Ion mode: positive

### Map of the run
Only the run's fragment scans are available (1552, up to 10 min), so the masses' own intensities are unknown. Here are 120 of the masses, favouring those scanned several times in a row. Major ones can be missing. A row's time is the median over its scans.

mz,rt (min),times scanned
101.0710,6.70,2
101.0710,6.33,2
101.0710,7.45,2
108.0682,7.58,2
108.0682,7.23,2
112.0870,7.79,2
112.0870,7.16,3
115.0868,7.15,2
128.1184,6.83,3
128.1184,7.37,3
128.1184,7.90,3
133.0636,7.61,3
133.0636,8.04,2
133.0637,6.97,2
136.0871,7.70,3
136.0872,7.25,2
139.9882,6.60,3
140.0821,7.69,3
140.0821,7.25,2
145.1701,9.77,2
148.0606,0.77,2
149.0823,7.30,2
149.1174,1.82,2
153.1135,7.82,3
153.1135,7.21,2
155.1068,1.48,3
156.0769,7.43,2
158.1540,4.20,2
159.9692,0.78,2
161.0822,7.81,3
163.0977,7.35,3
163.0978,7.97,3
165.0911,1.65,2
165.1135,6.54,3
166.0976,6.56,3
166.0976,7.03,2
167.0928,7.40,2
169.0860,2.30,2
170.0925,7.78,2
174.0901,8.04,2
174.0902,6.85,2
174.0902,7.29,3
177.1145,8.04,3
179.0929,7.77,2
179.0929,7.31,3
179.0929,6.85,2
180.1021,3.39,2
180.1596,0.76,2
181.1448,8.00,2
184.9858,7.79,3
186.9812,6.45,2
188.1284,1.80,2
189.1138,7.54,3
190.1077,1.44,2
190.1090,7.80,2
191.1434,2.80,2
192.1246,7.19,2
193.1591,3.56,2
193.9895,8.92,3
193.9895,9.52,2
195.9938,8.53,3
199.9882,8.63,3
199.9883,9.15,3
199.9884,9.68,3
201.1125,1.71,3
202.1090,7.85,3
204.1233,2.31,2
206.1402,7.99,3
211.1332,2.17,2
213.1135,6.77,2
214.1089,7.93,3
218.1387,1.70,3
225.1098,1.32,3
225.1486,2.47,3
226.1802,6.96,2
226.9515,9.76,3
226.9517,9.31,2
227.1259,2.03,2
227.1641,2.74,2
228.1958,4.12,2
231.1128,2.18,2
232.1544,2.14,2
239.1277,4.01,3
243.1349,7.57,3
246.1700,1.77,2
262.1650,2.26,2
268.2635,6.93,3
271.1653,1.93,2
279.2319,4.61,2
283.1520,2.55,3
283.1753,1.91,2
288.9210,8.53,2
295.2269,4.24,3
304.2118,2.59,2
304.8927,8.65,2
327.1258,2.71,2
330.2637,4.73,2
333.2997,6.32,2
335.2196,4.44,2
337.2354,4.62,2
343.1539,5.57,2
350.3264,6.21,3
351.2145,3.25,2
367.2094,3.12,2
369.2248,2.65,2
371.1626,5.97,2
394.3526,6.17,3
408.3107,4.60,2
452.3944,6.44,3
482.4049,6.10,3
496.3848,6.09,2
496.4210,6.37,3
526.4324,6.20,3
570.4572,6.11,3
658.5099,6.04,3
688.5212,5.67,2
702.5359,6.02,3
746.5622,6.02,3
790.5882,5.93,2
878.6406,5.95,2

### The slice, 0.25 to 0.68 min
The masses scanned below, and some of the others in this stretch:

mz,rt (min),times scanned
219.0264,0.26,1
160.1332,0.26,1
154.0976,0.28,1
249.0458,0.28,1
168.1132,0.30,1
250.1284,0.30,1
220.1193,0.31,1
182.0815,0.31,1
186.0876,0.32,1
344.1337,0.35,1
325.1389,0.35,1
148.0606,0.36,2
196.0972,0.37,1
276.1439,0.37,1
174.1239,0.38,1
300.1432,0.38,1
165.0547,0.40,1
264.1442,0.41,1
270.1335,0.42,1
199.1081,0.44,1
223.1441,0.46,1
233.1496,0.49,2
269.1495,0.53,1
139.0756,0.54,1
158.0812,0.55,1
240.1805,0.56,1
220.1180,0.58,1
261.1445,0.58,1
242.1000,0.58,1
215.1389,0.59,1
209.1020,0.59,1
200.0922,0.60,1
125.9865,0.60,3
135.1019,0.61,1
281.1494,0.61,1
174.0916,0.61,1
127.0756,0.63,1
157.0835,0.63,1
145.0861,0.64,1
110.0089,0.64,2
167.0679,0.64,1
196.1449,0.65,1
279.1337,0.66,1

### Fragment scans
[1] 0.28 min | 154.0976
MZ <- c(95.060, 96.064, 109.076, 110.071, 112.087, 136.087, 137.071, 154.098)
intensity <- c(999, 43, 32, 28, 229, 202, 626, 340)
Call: Best structure, with high confidence: N-Acetylhistamine, CC(=O)NCCc1c[nH]cn1 (C7H11N3O, [M+H]+).
Peaks:
154.098 precursor
137.071 C7H9N2O+ (loss of NH3)
136.087 C7H10N3+ (loss of H2O)
112.087 C5H10N3+ (loss of C2H2O)
95.060 C5H7N2+ from *CCc1c[nH]cn1
Ranked candidates for C7H11N3O [M+H]+:
N-Acetylhistamine, CC(=O)NCCc1c[nH]cn1, p=92%
other, p=8%

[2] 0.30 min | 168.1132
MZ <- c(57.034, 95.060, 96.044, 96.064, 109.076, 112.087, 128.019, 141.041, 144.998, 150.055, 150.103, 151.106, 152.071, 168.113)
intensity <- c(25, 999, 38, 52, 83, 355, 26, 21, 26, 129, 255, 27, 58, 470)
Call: [M+H]+ of C8H13N3O; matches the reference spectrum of CCC(=O)NCCc1c[nH]cn1.
Peaks:
168.113 precursor
150.103 C8H12N3+ (loss of H2O)
112.087 C5H10N3+ from *NCCc1c[nH]cn1
109.076 C6H9N2+ (loss of C2H5NO)
96.044 C5H6NO+ (loss of C3H8N2)
95.060 C5H7N2+ from *CCc1c[nH]cn1
57.034 C3H5O+ (loss of C5H9N3)

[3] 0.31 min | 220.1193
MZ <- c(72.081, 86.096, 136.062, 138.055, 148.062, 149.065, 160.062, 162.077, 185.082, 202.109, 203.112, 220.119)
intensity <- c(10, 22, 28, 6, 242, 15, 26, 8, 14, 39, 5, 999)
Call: Best structure, with high confidence: Zeatin, CC(=CCNc1nc[nH]c2ncnc1-2)CO (C10H13N5O, [M+H]+). Class: Imidazopyrimidines.
Peaks:
220.119 precursor
202.109 C10H12N5+ (loss of H2O)
185.082 C10H9N4+ (loss of H2O + NH3)
160.062 C7H6N5+ (loss of C3H8O)
148.062 C6H6N5+ from *CNc1nc[nH]c2ncnc1-2
136.062 C5H6N5+ protonated adenine
72.081 C4H10N+ (loss of C6H4N4O)
Ranked candidates for C10H13N5O [M+H]+:
Zeatin, CC(=CCNc1nc[nH]c2ncnc1-2)CO, p=91%
other, p=9%

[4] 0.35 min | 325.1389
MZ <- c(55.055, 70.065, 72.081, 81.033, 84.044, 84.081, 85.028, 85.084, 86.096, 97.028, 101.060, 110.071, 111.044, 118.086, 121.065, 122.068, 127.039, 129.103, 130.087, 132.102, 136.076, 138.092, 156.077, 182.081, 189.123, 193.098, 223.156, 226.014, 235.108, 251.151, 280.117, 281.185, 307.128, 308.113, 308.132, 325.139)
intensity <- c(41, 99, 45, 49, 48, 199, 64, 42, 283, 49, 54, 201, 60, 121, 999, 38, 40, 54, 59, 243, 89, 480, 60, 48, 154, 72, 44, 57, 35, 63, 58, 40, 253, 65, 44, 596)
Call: Best ion formula, uncertain: C15H21N2O6+.
Peaks:
325.139 precursor
308.113 C15H18NO6+ (loss of NH3)
307.128 C15H19N2O5+ (loss of H2O)
193.098 C10H13N2O2+ (loss of C5H8O4)
189.123 C8H17N2O3+ (loss of C7H4O3)
182.081 C9H12NO3+ (loss of C6H9NO3)
138.092 C8H12NO+ (loss of C7H9NO5)
136.076 C8H10NO+ (loss of C7H11NO5)
132.102 C6H14NO2+ (loss of C9H7NO4)
130.087 C6H12NO2+ (loss of C9H9NO4)
129.103 C6H13N2O+ (loss of C9H8O5)
121.065 C8H9O+
118.086 C5H12NO2+
111.044 C6H7O2+
101.060 C5H9O2+
97.028 C5H5O2+
86.096 C5H12N+
85.028 C4H5O2+
84.081 C5H10N+
84.044 C4H6NO+
81.033 C5H5O+
72.081 C4H10N+
70.065 C4H8N+
55.055 C4H7+

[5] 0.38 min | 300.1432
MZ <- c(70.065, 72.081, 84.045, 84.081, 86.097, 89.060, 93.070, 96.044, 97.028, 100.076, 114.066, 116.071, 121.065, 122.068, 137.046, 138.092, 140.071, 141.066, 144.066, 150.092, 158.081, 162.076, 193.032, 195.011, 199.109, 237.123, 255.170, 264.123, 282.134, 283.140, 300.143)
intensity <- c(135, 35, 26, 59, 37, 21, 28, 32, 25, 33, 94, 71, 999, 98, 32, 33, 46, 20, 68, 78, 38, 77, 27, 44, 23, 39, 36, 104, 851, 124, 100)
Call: Likely formula C14H21NO6 ([M+H]+, ion C14H22NO6+).
Peaks:
300.143 precursor
282.134 C14H20NO5+ (loss of H2O)
264.123 C14H18NO4+ (loss of 2 H2O)
162.076 C6H12NO4+ (loss of C8H10O2)
150.092 C9H12NO+ (loss of C5H10O5)
144.066 C6H10NO3+ (loss of C8H12O3)
140.071 C7H10NO2+ (loss of C7H12O4)
121.065 C8H9O+ (loss of C6H13NO5)
116.071 C5H10NO2+ (loss of C9H12O4)
84.081 C5H10N+
70.065 C4H8N+
Ranked candidates for C14H21NO6 [M+H]+:
Oc1ccc(CCNCC2(O)OCC(O)C(O)C2O)cc1 (in silico), p=6%
OCC1OC(O)(CNCCc2ccc(O)cc2)C(O)C1O (in silico), p=5%
other, p=89%

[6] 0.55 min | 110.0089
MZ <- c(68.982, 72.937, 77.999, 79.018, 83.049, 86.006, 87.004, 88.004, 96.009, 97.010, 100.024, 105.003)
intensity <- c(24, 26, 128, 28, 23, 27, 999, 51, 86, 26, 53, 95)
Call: Reads as magnesium adduct ion (MgC3H4NO2+).

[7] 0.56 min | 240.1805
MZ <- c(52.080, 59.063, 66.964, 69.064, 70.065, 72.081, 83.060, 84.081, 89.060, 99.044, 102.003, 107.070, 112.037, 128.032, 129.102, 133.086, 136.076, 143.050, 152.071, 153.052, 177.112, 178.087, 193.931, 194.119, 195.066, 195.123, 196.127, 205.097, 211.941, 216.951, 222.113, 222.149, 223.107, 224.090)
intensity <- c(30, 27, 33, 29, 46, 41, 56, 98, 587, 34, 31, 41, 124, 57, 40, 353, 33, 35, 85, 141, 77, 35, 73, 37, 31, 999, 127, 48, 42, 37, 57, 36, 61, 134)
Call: Likely formula C10H22O5 ([M+NH4]+, ion C10H26NO5+).
Peaks:
195.123 C8H19O5+ (loss of C2H7N)
177.112 C8H17O4+
107.070 C4H11O3+ (loss of C6H15NO2)
89.060 C4H9O2+
Ranked candidates for C10H22O5 [M+NH4]+:
3,6,9,12-Tetraoxatetradecan-1-ol, CCOCCOCCOCCOCCO, p=32%
other, p=68%

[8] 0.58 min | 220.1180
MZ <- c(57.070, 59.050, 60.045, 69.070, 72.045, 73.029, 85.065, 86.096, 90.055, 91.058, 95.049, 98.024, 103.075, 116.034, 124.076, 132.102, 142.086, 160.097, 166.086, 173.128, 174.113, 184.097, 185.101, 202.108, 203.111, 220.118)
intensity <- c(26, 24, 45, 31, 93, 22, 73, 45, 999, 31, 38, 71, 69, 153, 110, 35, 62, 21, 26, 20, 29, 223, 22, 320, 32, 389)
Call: pantothenic acid, C9H17NO5, [M+H]+, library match (level 2). SMILES CC(C)(CO)C(O)C(=O)NCCC(=O)O.
Peaks:
220.118 precursor
202.108 C9H16NO4+ (loss of H2O)
184.097 C9H14NO3+ (loss of 2 H2O)
174.113 C8H16NO3+ (loss of CH2O2)
166.086 C9H12NO2+ (loss of 3 H2O)
160.097 C7H14NO3+ from *CNC(=O)C(O)C(C)(C)CO
142.086 C7H12NO2+ (loss of C2H6O3)
124.076 C7H10NO+
116.034 C4H6NO3+ from *C(=O)NCCC(=O)O
103.075 C5H11O2+ from *C(O)C(C)(C)CO
98.024 C4H4NO2+
95.049 C6H7O+
90.055 C3H8NO2+ (loss of C6H10O3)
86.096 C5H12N+ (loss of C4H6O5)
85.065 C5H9O+ (loss of C4H9NO4)
73.029 C3H5O2+ (loss of C6H13NO3)
72.045 C3H6NO+ (loss of C6H12O4)
69.070 C5H9+ (loss of C4H9NO5)
59.050 C3H7O+ (loss of C6H11NO4)
57.070 C4H9+ (loss of C5H9NO5)

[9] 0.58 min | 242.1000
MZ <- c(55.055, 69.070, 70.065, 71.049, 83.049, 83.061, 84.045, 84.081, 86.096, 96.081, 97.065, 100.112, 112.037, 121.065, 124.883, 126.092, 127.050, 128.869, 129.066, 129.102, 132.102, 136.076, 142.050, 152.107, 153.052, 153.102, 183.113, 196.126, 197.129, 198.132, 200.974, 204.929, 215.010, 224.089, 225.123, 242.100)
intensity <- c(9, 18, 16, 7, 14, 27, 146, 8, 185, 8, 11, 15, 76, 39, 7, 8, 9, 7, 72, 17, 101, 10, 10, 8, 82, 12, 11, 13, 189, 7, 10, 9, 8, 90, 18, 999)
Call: Appears at about the same time as scan 8, and together they fit one molecule, C9H17NO5, as [M+H]+ there and [M+Na]+ here. So this ion is probably C9H17NNaO5+.
Peaks:
242.100 precursor
224.089 C9H15NNaO4+ (loss of H2O)
153.052 C6H10NaO3+ (loss of C3H7NO2)
142.050 C6H8NO3+
136.076 C8H10NO+
132.102 C6H14NO2+ (loss of C3H3NaO3)
126.092 C7H12NO+ (loss of C2H5NaO4)
121.065 C8H9O+
112.037 C3H7NNaO2+ (loss of C6H10O3)
100.112 C6H14N+ (loss of C3H3NaO5)
97.065 C6H9O+ (loss of C3H8NNaO4)
96.081 C6H10N+ (loss of C3H7NaO5)
86.096 C5H12N+ (loss of C4H5NaO5)
84.081 C5H10N+ (loss of C4H7NaO5)
84.045 C4H6NO+ (loss of C5H11NaO4)
83.049 C5H7O+ (loss of C4H10NNaO4)
70.065 C4H8N+ (loss of C5H9NaO5)
69.070 C5H9+ (loss of C4H8NNaO5)
55.055 C4H7+ (loss of C5H10NNaO5)

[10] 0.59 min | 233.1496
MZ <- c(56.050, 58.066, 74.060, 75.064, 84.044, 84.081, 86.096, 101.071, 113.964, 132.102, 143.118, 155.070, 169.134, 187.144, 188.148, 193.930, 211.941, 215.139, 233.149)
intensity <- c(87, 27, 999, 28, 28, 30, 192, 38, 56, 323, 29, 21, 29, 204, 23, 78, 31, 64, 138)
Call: Likely formula C10H20N2O4 ([M+H]+, ion C10H21N2O4+). Class: Carboxylic acids and derivatives.
Peaks:
233.149 precursor
215.139 C10H19N2O3+ (loss of H2O)
187.144 C9H19N2O2+ (loss of CH2O2)
132.102 C6H14NO2+ (loss of C4H7NO2)
86.096 C5H12N+ (loss of C5H9NO4)
74.060 C3H8NO+ (loss of C7H13NO3)
56.050 C3H6N+ (loss of C7H15NO4)

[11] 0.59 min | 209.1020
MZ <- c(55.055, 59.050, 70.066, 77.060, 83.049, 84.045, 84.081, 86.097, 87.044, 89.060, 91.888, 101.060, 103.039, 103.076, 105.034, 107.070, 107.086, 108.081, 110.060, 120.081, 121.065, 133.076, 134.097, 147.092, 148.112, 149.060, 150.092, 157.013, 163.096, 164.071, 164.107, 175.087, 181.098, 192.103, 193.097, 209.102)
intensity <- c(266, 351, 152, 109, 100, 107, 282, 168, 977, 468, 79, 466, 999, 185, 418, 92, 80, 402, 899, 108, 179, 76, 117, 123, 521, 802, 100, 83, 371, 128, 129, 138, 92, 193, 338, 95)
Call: Precursor loses CH2O2 to 163.096, C5H8O4 to 77.060. Low-mass fragments fit 133.076 C8H9N2+, 110.060 C6H8NO+, 108.081 C7H10N+, 107.070 C4H11O3+, 103.076 C5H11O2+, 103.039 C4H7O3+, 101.060 C5H9O2+, 89.060 C4H9O2+, 87.044 C4H7O2+, 86.097 C5H12N+, 84.081 C5H10N+, 84.045 C4H6NO+, 77.060 C3H9O2+, 70.066 C4H8N+, 59.050 C3H7O+, 55.055 C4H7+. Possible markers: 89.060 (polyethylene glycol unit), 86.097 (leucine or isoleucine immonium), 84.081 (lysine or pipecolate immonium).

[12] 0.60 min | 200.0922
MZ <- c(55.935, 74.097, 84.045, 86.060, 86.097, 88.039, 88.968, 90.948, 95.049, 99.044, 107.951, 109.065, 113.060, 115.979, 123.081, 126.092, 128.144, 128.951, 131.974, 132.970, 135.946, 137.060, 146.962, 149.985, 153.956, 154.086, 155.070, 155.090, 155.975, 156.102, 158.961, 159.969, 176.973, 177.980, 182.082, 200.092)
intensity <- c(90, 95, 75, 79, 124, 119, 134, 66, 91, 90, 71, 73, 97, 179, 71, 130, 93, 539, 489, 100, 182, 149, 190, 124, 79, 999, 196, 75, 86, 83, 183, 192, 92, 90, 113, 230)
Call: Best ion formula, uncertain: C9H14NO4+. Some main peaks are unassigned, so the spectrum may be mixed.

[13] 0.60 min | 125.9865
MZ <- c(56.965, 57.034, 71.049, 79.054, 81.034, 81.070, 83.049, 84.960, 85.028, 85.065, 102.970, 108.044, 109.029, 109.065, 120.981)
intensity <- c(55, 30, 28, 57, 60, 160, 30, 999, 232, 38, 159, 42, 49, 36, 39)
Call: Reads as calcium adduct ion (CaC3H4NO2+).

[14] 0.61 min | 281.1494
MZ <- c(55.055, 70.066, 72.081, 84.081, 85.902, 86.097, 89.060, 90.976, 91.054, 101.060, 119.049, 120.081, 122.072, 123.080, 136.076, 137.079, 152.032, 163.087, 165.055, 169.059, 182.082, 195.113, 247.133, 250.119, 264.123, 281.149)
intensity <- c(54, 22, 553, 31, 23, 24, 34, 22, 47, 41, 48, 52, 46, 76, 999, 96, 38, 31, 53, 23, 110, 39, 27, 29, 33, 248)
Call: [M+H]+ of C14H20N2O4; a weak lead is Val-Tyr, CC(C)C(N)C(=O)NC(Cc1ccc(O)cc1)C(=O)O or something close to it. Class: Carboxylic acids and derivatives.
Peaks:
281.149 precursor
182.082 C9H12NO3+ (loss of C5H9NO)
165.055 C9H9O3+ (loss of C5H12N2O)
136.076 C8H10NO+ (loss of C6H11NO3)
120.081 C8H10N+ (loss of C6H11NO4)
119.049 C8H7O+ (loss of C6H14N2O3)
101.060 C5H9O2+ (loss of C9H12N2O2)
91.054 C7H7+ (loss of C7H14N2O4)
72.081 C4H10N+
55.055 C4H7+
Ranked candidates for C14H20N2O4 [M+H]+:
Val-Tyr, CC(C)C(N)C(=O)NC(Cc1ccc(O)cc1)C(=O)O, p=22%
Tyrosyl-Valine, CC(C)C(NC(=O)C(N)Cc1ccc(O)cc1)C(=O)O, p=5%
other, p=73%

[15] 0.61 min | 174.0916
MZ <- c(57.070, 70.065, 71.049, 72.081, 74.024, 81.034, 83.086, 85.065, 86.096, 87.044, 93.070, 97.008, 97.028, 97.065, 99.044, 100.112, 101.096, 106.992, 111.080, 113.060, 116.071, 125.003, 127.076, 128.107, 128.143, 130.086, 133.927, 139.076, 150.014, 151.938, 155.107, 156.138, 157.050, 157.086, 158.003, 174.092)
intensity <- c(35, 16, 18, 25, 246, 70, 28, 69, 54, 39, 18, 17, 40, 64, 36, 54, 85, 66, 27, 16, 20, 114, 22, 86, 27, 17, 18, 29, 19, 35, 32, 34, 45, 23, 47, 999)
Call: Best ion formula, uncertain: C11H12NO+. This scan alone may not settle the call.

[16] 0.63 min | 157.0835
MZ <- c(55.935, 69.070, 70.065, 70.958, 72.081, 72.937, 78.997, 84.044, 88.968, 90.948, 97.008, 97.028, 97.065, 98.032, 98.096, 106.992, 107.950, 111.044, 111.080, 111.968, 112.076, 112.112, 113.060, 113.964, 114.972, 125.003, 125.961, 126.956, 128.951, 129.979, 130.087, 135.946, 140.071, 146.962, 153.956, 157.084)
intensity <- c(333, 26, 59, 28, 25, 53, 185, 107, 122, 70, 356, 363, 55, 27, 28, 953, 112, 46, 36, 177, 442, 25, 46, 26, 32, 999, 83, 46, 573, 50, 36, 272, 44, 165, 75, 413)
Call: Best ion formula, uncertain: C6H14NaO3+. This scan alone may not settle the call. Some main peaks are unassigned, so the spectrum may be mixed.

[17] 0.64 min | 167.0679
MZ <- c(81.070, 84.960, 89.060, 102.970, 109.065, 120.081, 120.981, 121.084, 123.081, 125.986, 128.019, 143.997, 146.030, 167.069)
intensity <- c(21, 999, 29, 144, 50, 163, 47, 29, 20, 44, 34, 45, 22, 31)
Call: Unknown.

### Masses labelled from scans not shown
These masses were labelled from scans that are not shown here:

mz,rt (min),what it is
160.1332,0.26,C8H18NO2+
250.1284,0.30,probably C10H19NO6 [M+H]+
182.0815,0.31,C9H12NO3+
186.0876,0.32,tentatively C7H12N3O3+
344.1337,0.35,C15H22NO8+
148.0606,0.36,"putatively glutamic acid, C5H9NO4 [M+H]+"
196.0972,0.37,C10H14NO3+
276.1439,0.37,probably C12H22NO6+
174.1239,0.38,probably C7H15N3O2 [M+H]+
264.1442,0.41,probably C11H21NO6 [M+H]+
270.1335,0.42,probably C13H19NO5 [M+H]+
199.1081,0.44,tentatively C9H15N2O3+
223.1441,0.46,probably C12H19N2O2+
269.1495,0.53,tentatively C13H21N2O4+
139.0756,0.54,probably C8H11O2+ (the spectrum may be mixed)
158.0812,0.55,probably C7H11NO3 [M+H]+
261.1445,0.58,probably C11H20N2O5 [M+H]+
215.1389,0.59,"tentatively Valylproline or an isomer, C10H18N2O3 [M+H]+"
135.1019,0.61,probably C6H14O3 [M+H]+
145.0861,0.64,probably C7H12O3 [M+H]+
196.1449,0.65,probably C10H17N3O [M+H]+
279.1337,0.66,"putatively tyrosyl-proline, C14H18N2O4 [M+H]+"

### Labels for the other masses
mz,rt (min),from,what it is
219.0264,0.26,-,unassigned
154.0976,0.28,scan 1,"N-Acetylhistamine, C7H11N3O [M+H]+"
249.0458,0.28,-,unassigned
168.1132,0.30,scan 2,"putatively CCC(=O)NCCc1c[nH]cn1, C8H13N3O [M+H]+"
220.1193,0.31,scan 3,"Zeatin, C10H13N5O [M+H]+"
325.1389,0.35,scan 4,tentatively C15H21N2O6+
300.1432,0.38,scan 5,probably C14H21NO6 [M+H]+
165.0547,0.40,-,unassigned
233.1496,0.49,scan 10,probably C10H20N2O4 [M+H]+
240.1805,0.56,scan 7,probably C10H22O5 [M+NH4]+
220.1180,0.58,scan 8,"putatively pantothenic acid, C9H17NO5 [M+H]+"
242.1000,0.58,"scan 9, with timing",probably [M+Na]+ of the molecule that gives 220.1180 (putatively pantothenic acid)
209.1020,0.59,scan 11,unassigned
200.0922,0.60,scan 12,tentatively C9H14NO4+ (the spectrum may be mixed)
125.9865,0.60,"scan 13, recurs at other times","probably a calcium adduct ion (perhaps background, or a peak's tail)"
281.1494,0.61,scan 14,"tentatively Val-Tyr or an isomer, C14H20N2O4 [M+H]+"
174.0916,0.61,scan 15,tentatively C11H12NO+
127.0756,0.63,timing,probably [M+H-H2O]+ of the molecule that gives 145.0861 (C7H12O3)
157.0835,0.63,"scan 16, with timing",probably [M+Na]+ of the molecule that gives 135.1019 (C6H14O3)
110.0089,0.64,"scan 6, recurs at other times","probably a magnesium adduct ion (perhaps background, or a peak's tail)"
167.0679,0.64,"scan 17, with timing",probably [M+Na]+ of the molecule that gives 145.0861 (C7H12O3)

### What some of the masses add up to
- At 0.58 min, 2 masses probably come from one molecule, putatively pantothenic acid (C9H17NO5): 220.1180 [M+H]+ and 242.1000 [M+Na]+.
- At 0.61 min, 2 masses probably come from one molecule, C6H14O3: 135.1019 [M+H]+ and 157.0835 [M+Na]+.
- At 0.64 min, 3 masses probably come from one molecule, C7H12O3: 145.0861 [M+H]+, 167.0679 [M+Na]+ and 127.0756 [M+H-H2O]+.